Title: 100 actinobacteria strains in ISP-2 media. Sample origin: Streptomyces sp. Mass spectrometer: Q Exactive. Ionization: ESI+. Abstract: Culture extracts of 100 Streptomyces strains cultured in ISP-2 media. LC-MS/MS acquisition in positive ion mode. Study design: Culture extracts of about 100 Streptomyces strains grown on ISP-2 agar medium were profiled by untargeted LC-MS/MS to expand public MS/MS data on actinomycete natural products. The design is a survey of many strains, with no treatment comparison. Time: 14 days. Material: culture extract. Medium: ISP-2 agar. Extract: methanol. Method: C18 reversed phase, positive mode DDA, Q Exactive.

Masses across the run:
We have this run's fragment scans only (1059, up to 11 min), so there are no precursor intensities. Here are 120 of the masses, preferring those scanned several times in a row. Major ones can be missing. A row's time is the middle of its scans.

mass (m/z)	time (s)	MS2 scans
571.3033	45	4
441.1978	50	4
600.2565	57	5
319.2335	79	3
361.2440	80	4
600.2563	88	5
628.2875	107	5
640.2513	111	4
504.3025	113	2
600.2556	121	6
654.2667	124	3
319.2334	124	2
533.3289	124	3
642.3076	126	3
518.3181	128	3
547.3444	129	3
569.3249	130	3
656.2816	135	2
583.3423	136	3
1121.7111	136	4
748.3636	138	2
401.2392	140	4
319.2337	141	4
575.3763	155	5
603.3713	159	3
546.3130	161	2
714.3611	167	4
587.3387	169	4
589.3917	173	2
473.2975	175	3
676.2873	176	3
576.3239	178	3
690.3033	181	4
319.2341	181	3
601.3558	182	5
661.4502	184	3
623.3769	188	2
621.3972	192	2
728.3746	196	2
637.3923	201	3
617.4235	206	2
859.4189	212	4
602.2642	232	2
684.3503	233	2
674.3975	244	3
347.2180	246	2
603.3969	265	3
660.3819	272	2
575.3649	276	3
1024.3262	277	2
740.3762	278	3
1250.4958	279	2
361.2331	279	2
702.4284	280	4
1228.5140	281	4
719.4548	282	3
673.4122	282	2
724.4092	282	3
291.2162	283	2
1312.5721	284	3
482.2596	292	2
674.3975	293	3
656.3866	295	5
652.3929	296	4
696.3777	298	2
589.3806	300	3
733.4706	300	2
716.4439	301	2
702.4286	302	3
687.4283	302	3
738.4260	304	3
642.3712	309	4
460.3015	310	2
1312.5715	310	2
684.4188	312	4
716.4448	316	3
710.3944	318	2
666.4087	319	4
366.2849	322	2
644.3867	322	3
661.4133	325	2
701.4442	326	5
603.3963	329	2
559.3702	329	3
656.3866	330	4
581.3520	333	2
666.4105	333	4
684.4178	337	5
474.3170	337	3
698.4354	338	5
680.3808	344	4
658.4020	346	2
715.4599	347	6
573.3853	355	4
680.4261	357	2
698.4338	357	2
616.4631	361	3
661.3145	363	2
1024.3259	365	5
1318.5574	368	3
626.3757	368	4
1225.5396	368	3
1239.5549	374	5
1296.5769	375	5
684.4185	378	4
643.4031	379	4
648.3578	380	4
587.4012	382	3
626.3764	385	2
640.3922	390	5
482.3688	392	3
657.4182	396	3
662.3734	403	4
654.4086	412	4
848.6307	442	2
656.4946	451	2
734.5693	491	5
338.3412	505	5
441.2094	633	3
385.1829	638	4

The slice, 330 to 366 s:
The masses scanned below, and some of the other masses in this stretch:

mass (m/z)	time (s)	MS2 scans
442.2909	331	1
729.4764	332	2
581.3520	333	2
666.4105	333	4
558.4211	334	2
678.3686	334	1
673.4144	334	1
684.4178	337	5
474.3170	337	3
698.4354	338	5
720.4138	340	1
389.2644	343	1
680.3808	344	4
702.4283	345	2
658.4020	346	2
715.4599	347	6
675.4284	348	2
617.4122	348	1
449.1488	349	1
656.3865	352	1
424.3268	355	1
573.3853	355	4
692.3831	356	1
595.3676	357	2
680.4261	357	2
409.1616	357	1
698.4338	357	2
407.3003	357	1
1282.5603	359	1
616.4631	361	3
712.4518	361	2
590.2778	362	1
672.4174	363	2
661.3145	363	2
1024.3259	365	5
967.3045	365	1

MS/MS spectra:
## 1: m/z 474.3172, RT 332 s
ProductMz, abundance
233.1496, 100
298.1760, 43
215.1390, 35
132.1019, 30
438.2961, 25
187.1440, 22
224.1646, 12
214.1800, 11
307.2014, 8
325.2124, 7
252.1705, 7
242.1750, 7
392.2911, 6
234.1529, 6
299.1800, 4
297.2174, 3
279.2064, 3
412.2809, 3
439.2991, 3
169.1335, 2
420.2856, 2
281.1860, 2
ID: Ion C23H44N3O7+, likely [M+H]+ of C23H43N3O7; structure open. (p = 1.00).
Assigned peaks: 132.1019 = C6H14NO2+ | 187.1440 = C9H19N2O2+ | 214.1800 = C12H24NO2+ | 215.1390 = C10H19N2O3+ | 224.1646 = C13H22NO2+ | 233.1496 = C10H21N2O4+ | 242.1750 = C13H24NO3+ | 252.1705 = C13H22N3O2+ | 298.1760 = C14H24N3O4+ | 325.2124 = C17H29N2O4+ | 392.2911 = C22H38N3O3+ | 438.2961 = C23H40N3O5+

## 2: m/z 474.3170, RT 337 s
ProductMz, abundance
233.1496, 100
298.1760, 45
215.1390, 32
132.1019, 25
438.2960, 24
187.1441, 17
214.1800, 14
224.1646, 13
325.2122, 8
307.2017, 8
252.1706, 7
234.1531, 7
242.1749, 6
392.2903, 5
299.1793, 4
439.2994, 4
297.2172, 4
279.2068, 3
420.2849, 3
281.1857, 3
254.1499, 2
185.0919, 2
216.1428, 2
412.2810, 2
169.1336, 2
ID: Ion C23H44N3O7+, likely [M+H]+ of C23H43N3O7; structure open. (p = 1.00).
Assigned peaks: 132.1019 = C6H14NO2+ | 187.1441 = C9H19N2O2+ | 214.1800 = C12H24NO2+ | 215.1390 = C10H19N2O3+ | 224.1646 = C13H22NO2+ | 233.1496 = C10H21N2O4+ | 242.1749 = C13H24NO3+ | 252.1706 = C13H22N3O2+ | 298.1760 = C14H24N3O4+ | 325.2122 = C17H29N2O4+ | 392.2903 = C22H38N3O3+ | 438.2960 = C23H40N3O5+

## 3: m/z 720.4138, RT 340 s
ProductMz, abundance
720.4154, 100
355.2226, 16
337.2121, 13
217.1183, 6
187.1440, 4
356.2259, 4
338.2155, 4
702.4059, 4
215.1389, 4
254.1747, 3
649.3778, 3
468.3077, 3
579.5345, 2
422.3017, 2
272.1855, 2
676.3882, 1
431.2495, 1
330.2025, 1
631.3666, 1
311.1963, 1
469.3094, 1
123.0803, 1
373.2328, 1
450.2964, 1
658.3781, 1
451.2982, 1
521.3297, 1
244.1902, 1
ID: Ion C34H59N5NaO10+, likely [M+Na]+ of C34H59N5O10; structure open. This ion alone may not settle the call. (p = 0.84).
Assigned peaks: 123.0803 = C8H11O+ | 187.1440 = C9H19N2O2+ | 215.1389 = C10H19N2O3+ | 217.1183 = C9H17N2O4+ | 244.1902 = C13H26NO3+ | 254.1747 = C14H24NO3+ | 311.1963 = C16H27N2O4+ | 337.2121 = C18H29N2O4+ | 355.2226 = C18H31N2O5+ | 631.3666 = C31H52N4NaO8+ | 676.3882 = C32H55N5NaO9+ | 702.4059 = C34H57N5NaO9+ | 720.4154 = C34H59N5NaO10+ (precursor)

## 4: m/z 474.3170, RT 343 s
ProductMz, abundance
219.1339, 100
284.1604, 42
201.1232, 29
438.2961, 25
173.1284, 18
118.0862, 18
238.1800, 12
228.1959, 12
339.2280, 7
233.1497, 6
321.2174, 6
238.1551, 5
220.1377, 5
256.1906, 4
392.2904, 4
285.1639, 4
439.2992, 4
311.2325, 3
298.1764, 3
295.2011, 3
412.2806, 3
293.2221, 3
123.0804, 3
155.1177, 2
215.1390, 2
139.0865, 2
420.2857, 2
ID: Ion C23H44N3O7+, likely [M+H]+ of C23H43N3O7; structure open. (p = 0.98).
Assigned peaks: 118.0862 = C5H12NO2+ | 173.1284 = C8H17N2O2+ | 219.1339 = C9H19N2O4+ | 228.1959 = C13H26NO2+ | 233.1497 = C10H21N2O4+ | 238.1551 = C12H20N3O2+ | 238.1800 = C14H24NO2+ | 256.1906 = C14H26NO3+ | 284.1604 = C13H22N3O4+ | 339.2280 = C18H31N2O4+ | 392.2904 = C22H38N3O3+ | 438.2961 = C23H40N3O5+
Possible structures for C23H43N3O7 [M+H]+ (probability): CCCCCCCCCC(=O)NC(C(=O)NC(C(=O)NC(C(=O)O)C(C)C)C(C)O)C(C)O (in silico) 0.21 | other 0.79

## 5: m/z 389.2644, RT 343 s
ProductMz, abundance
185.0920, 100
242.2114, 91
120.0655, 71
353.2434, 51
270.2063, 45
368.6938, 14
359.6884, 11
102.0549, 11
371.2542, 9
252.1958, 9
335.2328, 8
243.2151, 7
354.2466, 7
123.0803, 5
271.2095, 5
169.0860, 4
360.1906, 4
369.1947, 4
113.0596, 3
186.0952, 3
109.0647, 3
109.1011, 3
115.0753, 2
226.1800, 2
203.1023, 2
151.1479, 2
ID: Ion C19H37N2O6+, likely [M+H]+ of C19H36N2O6; structure open. (p = 0.82).
Assigned peaks: 102.0549 = C4H8NO2+ | 120.0655 = C4H10NO3+ | 123.0803 = C8H11O+ | 169.0860 = C9H13O3+ | 185.0920 = C8H13N2O3+ | 242.2114 = C14H28NO2+ | 252.1958 = C15H26NO2+ | 270.2063 = C15H28NO3+ | 335.2328 = C19H31N2O3+ | 353.2434 = C19H33N2O4+ | 371.2542 = C19H35N2O5+

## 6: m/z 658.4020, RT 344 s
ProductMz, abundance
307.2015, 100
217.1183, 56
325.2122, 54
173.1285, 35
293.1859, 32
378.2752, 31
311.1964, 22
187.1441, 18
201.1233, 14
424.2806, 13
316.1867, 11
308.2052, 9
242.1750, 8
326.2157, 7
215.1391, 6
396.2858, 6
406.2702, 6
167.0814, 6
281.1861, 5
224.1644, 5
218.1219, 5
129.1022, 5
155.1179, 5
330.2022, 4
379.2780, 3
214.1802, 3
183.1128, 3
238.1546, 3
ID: Small ions: 173.1285 C8H17N2O2+. Formula candidates: C31H56N5O10+ 0.18. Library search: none.

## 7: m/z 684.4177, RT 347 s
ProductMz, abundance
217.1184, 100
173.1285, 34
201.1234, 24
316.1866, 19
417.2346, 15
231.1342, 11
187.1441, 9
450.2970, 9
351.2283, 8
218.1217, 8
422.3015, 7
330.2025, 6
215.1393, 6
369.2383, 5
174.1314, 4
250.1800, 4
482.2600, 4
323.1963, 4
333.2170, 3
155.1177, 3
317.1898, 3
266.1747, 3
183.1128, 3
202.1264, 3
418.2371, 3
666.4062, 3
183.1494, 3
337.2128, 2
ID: Ion C33H58N5O10+, likely [M+H]+ of C33H57N5O10; structure open. (p = 0.77).
Assigned peaks: 173.1285 = C8H17N2O2+ | 187.1441 = C9H19N2O2+ | 215.1393 = C10H19N2O3+ | 217.1184 = C9H17N2O4+ | 231.1342 = C10H19N2O4+ | 316.1866 = C14H26N3O5+ | 330.2025 = C15H28N3O5+ | 351.2283 = C19H31N2O4+ | 369.2383 = C19H33N2O5+ | 417.2346 = C18H33N4O7+ | 422.3015 = C23H40N3O4+ | 450.2970 = C24H40N3O5+

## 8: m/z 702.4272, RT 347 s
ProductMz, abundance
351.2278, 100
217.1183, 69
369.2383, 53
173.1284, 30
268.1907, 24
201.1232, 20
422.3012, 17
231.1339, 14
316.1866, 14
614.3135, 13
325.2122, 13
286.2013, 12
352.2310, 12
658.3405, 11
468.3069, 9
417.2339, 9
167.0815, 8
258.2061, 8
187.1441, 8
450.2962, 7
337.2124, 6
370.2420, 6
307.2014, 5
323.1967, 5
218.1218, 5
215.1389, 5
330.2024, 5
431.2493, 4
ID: Best ion formula, uncertain: C33H60N5O11+. This ion alone may not settle the call. (p = 0.77).
Assigned peaks: 167.0815 = C8H11N2O2+ | 173.1284 = C8H17N2O2+ | 187.1441 = C9H19N2O2+ | 215.1389 = C10H19N2O3+ | 217.1183 = C9H17N2O4+ | 231.1339 = C10H19N2O4+ | 258.2061 = C14H28NO3+ | 268.1907 = C15H26NO3+ | 307.2014 = C17H27N2O3+ | 316.1866 = C14H26N3O5+ | 323.1967 = C17H27N2O4+ | 325.2122 = C17H29N2O4+ | 330.2024 = C15H28N3O5+ | 337.2124 = C18H29N2O4+ | 351.2278 = C19H31N2O4+ | 369.2383 = C19H33N2O5+ | 422.3012 = C23H40N3O4+ | 450.2962 = C24H40N3O5+ | 468.3069 = C24H42N3O6+ | 614.3135 = C28H46N4O11+•

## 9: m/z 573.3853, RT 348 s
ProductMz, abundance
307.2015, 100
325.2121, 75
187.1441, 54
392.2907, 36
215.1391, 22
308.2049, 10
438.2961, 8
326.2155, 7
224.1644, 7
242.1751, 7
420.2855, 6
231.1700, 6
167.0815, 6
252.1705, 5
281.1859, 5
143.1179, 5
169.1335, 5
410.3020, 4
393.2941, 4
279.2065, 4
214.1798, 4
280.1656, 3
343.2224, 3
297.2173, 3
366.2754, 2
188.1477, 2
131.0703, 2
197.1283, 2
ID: Ion C28H53N4O8+, likely [M+H]+ of C28H52N4O8; structure open. (p = 0.97).
Assigned peaks: 143.1179 = C7H15N2O+ | 167.0815 = C8H11N2O2+ | 169.1335 = C9H17N2O+ | 187.1441 = C9H19N2O2+ | 215.1391 = C10H19N2O3+ | 224.1644 = C13H22NO2+ | 231.1700 = C11H23N2O3+ | 242.1751 = C13H24NO3+ | 252.1705 = C13H22N3O2+ | 281.1859 = C15H25N2O3+ | 307.2015 = C17H27N2O3+ | 325.2121 = C17H29N2O4+ | 392.2907 = C22H38N3O3+ | 410.3020 = C22H40N3O4+ | 438.2961 = C23H40N3O5+

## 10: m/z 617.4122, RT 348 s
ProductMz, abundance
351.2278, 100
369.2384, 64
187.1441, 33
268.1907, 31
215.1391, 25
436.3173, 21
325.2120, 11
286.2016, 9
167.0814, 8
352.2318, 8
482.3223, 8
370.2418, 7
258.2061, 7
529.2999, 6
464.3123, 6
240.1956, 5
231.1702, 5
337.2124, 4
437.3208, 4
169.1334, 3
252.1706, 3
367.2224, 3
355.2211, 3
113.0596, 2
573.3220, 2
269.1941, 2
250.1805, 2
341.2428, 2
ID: Best ion formula, uncertain: C35H57N2O7+. This ion alone may not settle the call. (p = 0.62).
Assigned peaks: 167.0814 = C8H11N2O2+ | 187.1441 = C9H19N2O2+ | 215.1391 = C10H19N2O3+ | 231.1702 = C11H23N2O3+ | 240.1956 = C14H26NO2+ | 258.2061 = C14H28NO3+ | 268.1907 = C15H26NO3+ | 286.2016 = C15H28NO4+ | 325.2120 = C17H29N2O4+ | 337.2124 = C18H29N2O4+ | 351.2278 = C19H31N2O4+ | 369.2384 = C19H33N2O5+ | 436.3173 = C26H44O5+•

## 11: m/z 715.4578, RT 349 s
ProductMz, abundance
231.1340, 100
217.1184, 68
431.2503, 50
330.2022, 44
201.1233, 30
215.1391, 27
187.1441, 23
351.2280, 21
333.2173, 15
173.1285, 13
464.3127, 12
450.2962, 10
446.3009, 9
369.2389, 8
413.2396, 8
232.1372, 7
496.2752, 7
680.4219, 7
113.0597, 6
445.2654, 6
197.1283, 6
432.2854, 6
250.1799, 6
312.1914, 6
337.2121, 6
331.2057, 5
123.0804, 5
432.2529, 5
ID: Ion C34H63N6O10+, likely [M+NH4]+ of C34H59N5O10; structure open. This scan alone may not settle the call. (p = 0.80).
Assigned peaks: 113.0597 = C6H9O2+ | 123.0804 = C8H11O+ | 173.1285 = C8H17N2O2+ | 187.1441 = C9H19N2O2+ | 197.1283 = C10H17N2O2+ | 215.1391 = C10H19N2O3+ | 217.1184 = C9H17N2O4+ | 231.1340 = C10H19N2O4+ | 250.1799 = C15H24NO2+ | 312.1914 = C15H26N3O4+ | 330.2022 = C15H28N3O5+ | 333.2173 = C19H29N2O3+ | 431.2503 = C19H35N4O7+ | 432.2854 = C24H38N3O4+ | 445.2654 = C20H37N4O7+ | 446.3009 = C25H40N3O4+ | 450.2962 = C24H40N3O5+ | 464.3127 = C25H42N3O5+ | 496.2752 = C23H38N5O7+ | 680.4219 = C34H58N5O9+

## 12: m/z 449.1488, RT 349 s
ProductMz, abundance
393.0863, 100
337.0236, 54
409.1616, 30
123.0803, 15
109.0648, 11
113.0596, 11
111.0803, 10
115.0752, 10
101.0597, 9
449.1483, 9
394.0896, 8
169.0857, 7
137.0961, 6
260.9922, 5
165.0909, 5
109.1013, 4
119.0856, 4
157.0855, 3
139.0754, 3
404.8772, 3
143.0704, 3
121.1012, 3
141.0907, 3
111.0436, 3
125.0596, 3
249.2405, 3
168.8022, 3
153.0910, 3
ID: Losses from the precursor: C4H8 to 393.0863. Small ions: 137.0961 C9H13O+, 123.0803 C8H11O+, 115.0752 C6H11O2+, 113.0596 C6H9O2+, 111.0803 C7H11O+, 109.0648 C7H9O+, 101.0597 C5H9O2+. Formula candidates: C28H21N2O4+ 0.33. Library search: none.

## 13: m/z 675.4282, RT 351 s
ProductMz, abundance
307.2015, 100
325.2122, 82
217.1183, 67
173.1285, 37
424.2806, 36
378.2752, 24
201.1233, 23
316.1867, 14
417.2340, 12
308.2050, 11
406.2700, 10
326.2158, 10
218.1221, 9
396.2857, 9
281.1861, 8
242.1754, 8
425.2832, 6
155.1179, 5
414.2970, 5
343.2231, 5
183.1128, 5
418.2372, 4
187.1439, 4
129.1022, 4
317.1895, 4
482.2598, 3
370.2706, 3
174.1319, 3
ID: Small ions: 173.1285 C8H17N2O2+, 155.1179 C8H15N2O+. Formula candidates: C31H59N6O10+ 0.09. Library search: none.

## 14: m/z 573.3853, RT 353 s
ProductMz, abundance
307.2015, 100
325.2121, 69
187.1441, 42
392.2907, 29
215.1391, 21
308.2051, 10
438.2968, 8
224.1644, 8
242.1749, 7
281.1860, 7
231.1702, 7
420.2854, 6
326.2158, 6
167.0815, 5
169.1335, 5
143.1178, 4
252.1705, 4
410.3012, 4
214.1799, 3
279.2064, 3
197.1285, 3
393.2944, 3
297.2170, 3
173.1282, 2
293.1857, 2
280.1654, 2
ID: Ion C28H53N4O8+, likely [M+H]+ of C28H52N4O8; structure open. (p = 0.97).
Assigned peaks: 143.1178 = C7H15N2O+ | 167.0815 = C8H11N2O2+ | 169.1335 = C9H17N2O+ | 187.1441 = C9H19N2O2+ | 215.1391 = C10H19N2O3+ | 224.1644 = C13H22NO2+ | 231.1702 = C11H23N2O3+ | 242.1749 = C13H24NO3+ | 281.1860 = C15H25N2O3+ | 307.2015 = C17H27N2O3+ | 325.2121 = C17H29N2O4+ | 392.2907 = C22H38N3O3+ | 438.2968 = C23H40N3O5+

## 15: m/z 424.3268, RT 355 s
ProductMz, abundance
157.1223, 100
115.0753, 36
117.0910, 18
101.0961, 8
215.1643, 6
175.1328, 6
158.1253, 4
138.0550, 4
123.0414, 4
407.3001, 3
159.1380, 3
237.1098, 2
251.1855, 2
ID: Ion C21H46NO7+, likely [M+NH4]+ of C21H42O7; structure open. (p = 0.99). Likely class: Organooxygen compounds.
Assigned peaks: 101.0961 = C6H13O+ | 115.0753 = C6H11O2+ | 117.0910 = C6H13O2+ | 157.1223 = C9H17O2+ | 175.1328 = C9H19O3+ | 215.1643 = C12H23O3+
Possible structures for C21H42O7 [M+NH4]+ (probability): C=CCOCC(C)OCC(C)OCC(C)OCC(C)OCC(C)OCC(C)O 0.46 | other 0.54

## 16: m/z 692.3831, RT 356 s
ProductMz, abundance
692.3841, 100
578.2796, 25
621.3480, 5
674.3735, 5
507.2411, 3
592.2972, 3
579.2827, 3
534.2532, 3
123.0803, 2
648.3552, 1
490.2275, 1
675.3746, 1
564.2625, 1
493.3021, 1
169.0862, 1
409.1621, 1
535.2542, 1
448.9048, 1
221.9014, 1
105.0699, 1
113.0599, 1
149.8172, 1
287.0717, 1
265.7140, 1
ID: Ion C32H55N5NaO10+, likely [M+Na]+ of C32H55N5O10; structure open. This ion alone may not settle the call. (p = 0.91).
Assigned peaks: 123.0803 = C8H11O+ | 490.2275 = C21H33N5NaO7+ | 507.2411 = C22H36N4NaO8+ | 534.2532 = C23H37N5NaO8+ | 578.2796 = C25H41N5NaO9+ | 648.3552 = C30H51N5NaO9+ | 674.3735 = C32H53N5NaO9+ | 692.3841 = C32H55N5NaO10+ (precursor)

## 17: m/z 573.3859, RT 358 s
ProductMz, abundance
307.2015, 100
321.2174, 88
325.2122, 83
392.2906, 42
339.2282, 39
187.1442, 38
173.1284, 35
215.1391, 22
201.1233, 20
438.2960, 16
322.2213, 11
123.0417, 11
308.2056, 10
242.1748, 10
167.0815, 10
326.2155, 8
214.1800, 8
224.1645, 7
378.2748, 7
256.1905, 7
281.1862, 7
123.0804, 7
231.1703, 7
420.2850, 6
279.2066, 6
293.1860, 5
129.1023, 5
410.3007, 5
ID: Ion C28H53N4O8+, likely [M+H]+ of C28H52N4O8; structure open. (p = 0.93).
Assigned peaks: 123.0804 = C8H11O+ | 129.1023 = C6H13N2O+ | 167.0815 = C8H11N2O2+ | 173.1284 = C8H17N2O2+ | 187.1442 = C9H19N2O2+ | 214.1800 = C12H24NO2+ | 215.1391 = C10H19N2O3+ | 224.1645 = C13H22NO2+ | 231.1703 = C11H23N2O3+ | 242.1748 = C13H24NO3+ | 256.1905 = C14H26NO3+ | 279.2066 = C16H27N2O2+ | 281.1862 = C15H25N2O3+ | 293.1860 = C16H25N2O3+ | 307.2015 = C17H27N2O3+ | 321.2174 = C18H29N2O3+ | 325.2122 = C17H29N2O4+ | 339.2282 = C18H31N2O4+ | 378.2748 = C21H36N3O3+ | 392.2906 = C22H38N3O3+ | 410.3007 = C22H40N3O4+ | 438.2960 = C23H40N3O5+

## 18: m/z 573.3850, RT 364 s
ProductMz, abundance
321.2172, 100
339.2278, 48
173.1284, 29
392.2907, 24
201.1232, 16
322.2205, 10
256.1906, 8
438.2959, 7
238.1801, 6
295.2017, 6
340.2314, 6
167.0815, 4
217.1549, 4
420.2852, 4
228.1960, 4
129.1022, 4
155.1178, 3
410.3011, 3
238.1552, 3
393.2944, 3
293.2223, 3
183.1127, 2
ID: Ion C28H53N4O8+, likely [M+H]+ of C28H52N4O8; structure open. (p = 0.79).
Assigned peaks: 167.0815 = C8H11N2O2+ | 173.1284 = C8H17N2O2+ | 217.1549 = C10H21N2O3+ | 228.1960 = C13H26NO2+ | 238.1801 = C14H24NO2+ | 256.1906 = C14H26NO3+ | 295.2017 = C16H27N2O3+ | 321.2172 = C18H29N2O3+ | 339.2278 = C18H31N2O4+ | 392.2907 = C22H38N3O3+ | 438.2959 = C23H40N3O5+

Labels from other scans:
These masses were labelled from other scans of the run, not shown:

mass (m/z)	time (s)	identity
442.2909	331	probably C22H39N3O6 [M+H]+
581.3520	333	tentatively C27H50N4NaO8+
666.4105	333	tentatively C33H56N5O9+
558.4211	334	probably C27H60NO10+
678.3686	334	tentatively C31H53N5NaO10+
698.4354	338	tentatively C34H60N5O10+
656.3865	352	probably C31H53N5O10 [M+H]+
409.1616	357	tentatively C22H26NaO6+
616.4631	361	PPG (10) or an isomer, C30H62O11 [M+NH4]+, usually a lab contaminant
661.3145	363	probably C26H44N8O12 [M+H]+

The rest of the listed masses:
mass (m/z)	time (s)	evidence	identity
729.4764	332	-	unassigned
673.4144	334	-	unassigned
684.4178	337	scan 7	probably C33H57N5O10 [M+H]+
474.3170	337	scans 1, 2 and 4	probably C23H43N3O7 [M+H]+
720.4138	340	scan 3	probably C34H59N5O10 [M+Na]+
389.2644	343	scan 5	probably C19H36N2O6 [M+H]+
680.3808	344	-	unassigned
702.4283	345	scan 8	tentatively C33H60N5O11+
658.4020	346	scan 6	unassigned
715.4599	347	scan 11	probably C34H59N5O10 [M+NH4]+
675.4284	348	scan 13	unassigned
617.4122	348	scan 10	tentatively C35H57N2O7+
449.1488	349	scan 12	unassigned
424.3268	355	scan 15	probably C21H42O7 [M+NH4]+
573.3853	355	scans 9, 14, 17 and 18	probably C28H52N4O8 [M+H]+
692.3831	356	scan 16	probably C32H55N5O10 [M+Na]+
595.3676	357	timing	probably [M+Na]+ of the molecule that gives 573.3853 (C28H52N4O8)
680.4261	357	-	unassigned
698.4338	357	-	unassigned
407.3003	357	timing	probably [M+H]+ of the molecule that gives 424.3268 (C21H42O7)
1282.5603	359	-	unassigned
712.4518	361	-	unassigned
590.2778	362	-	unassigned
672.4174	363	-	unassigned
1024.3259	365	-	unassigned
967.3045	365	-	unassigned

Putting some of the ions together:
- At 355 s, 2 masses probably come from one molecule, C21H42O7: 424.3268 [M+NH4]+ and 407.3003 [M+H]+.
- At 355 s, 2 masses probably come from one molecule, C28H52N4O8: 573.3853 [M+H]+ and 595.3676 [M+Na]+.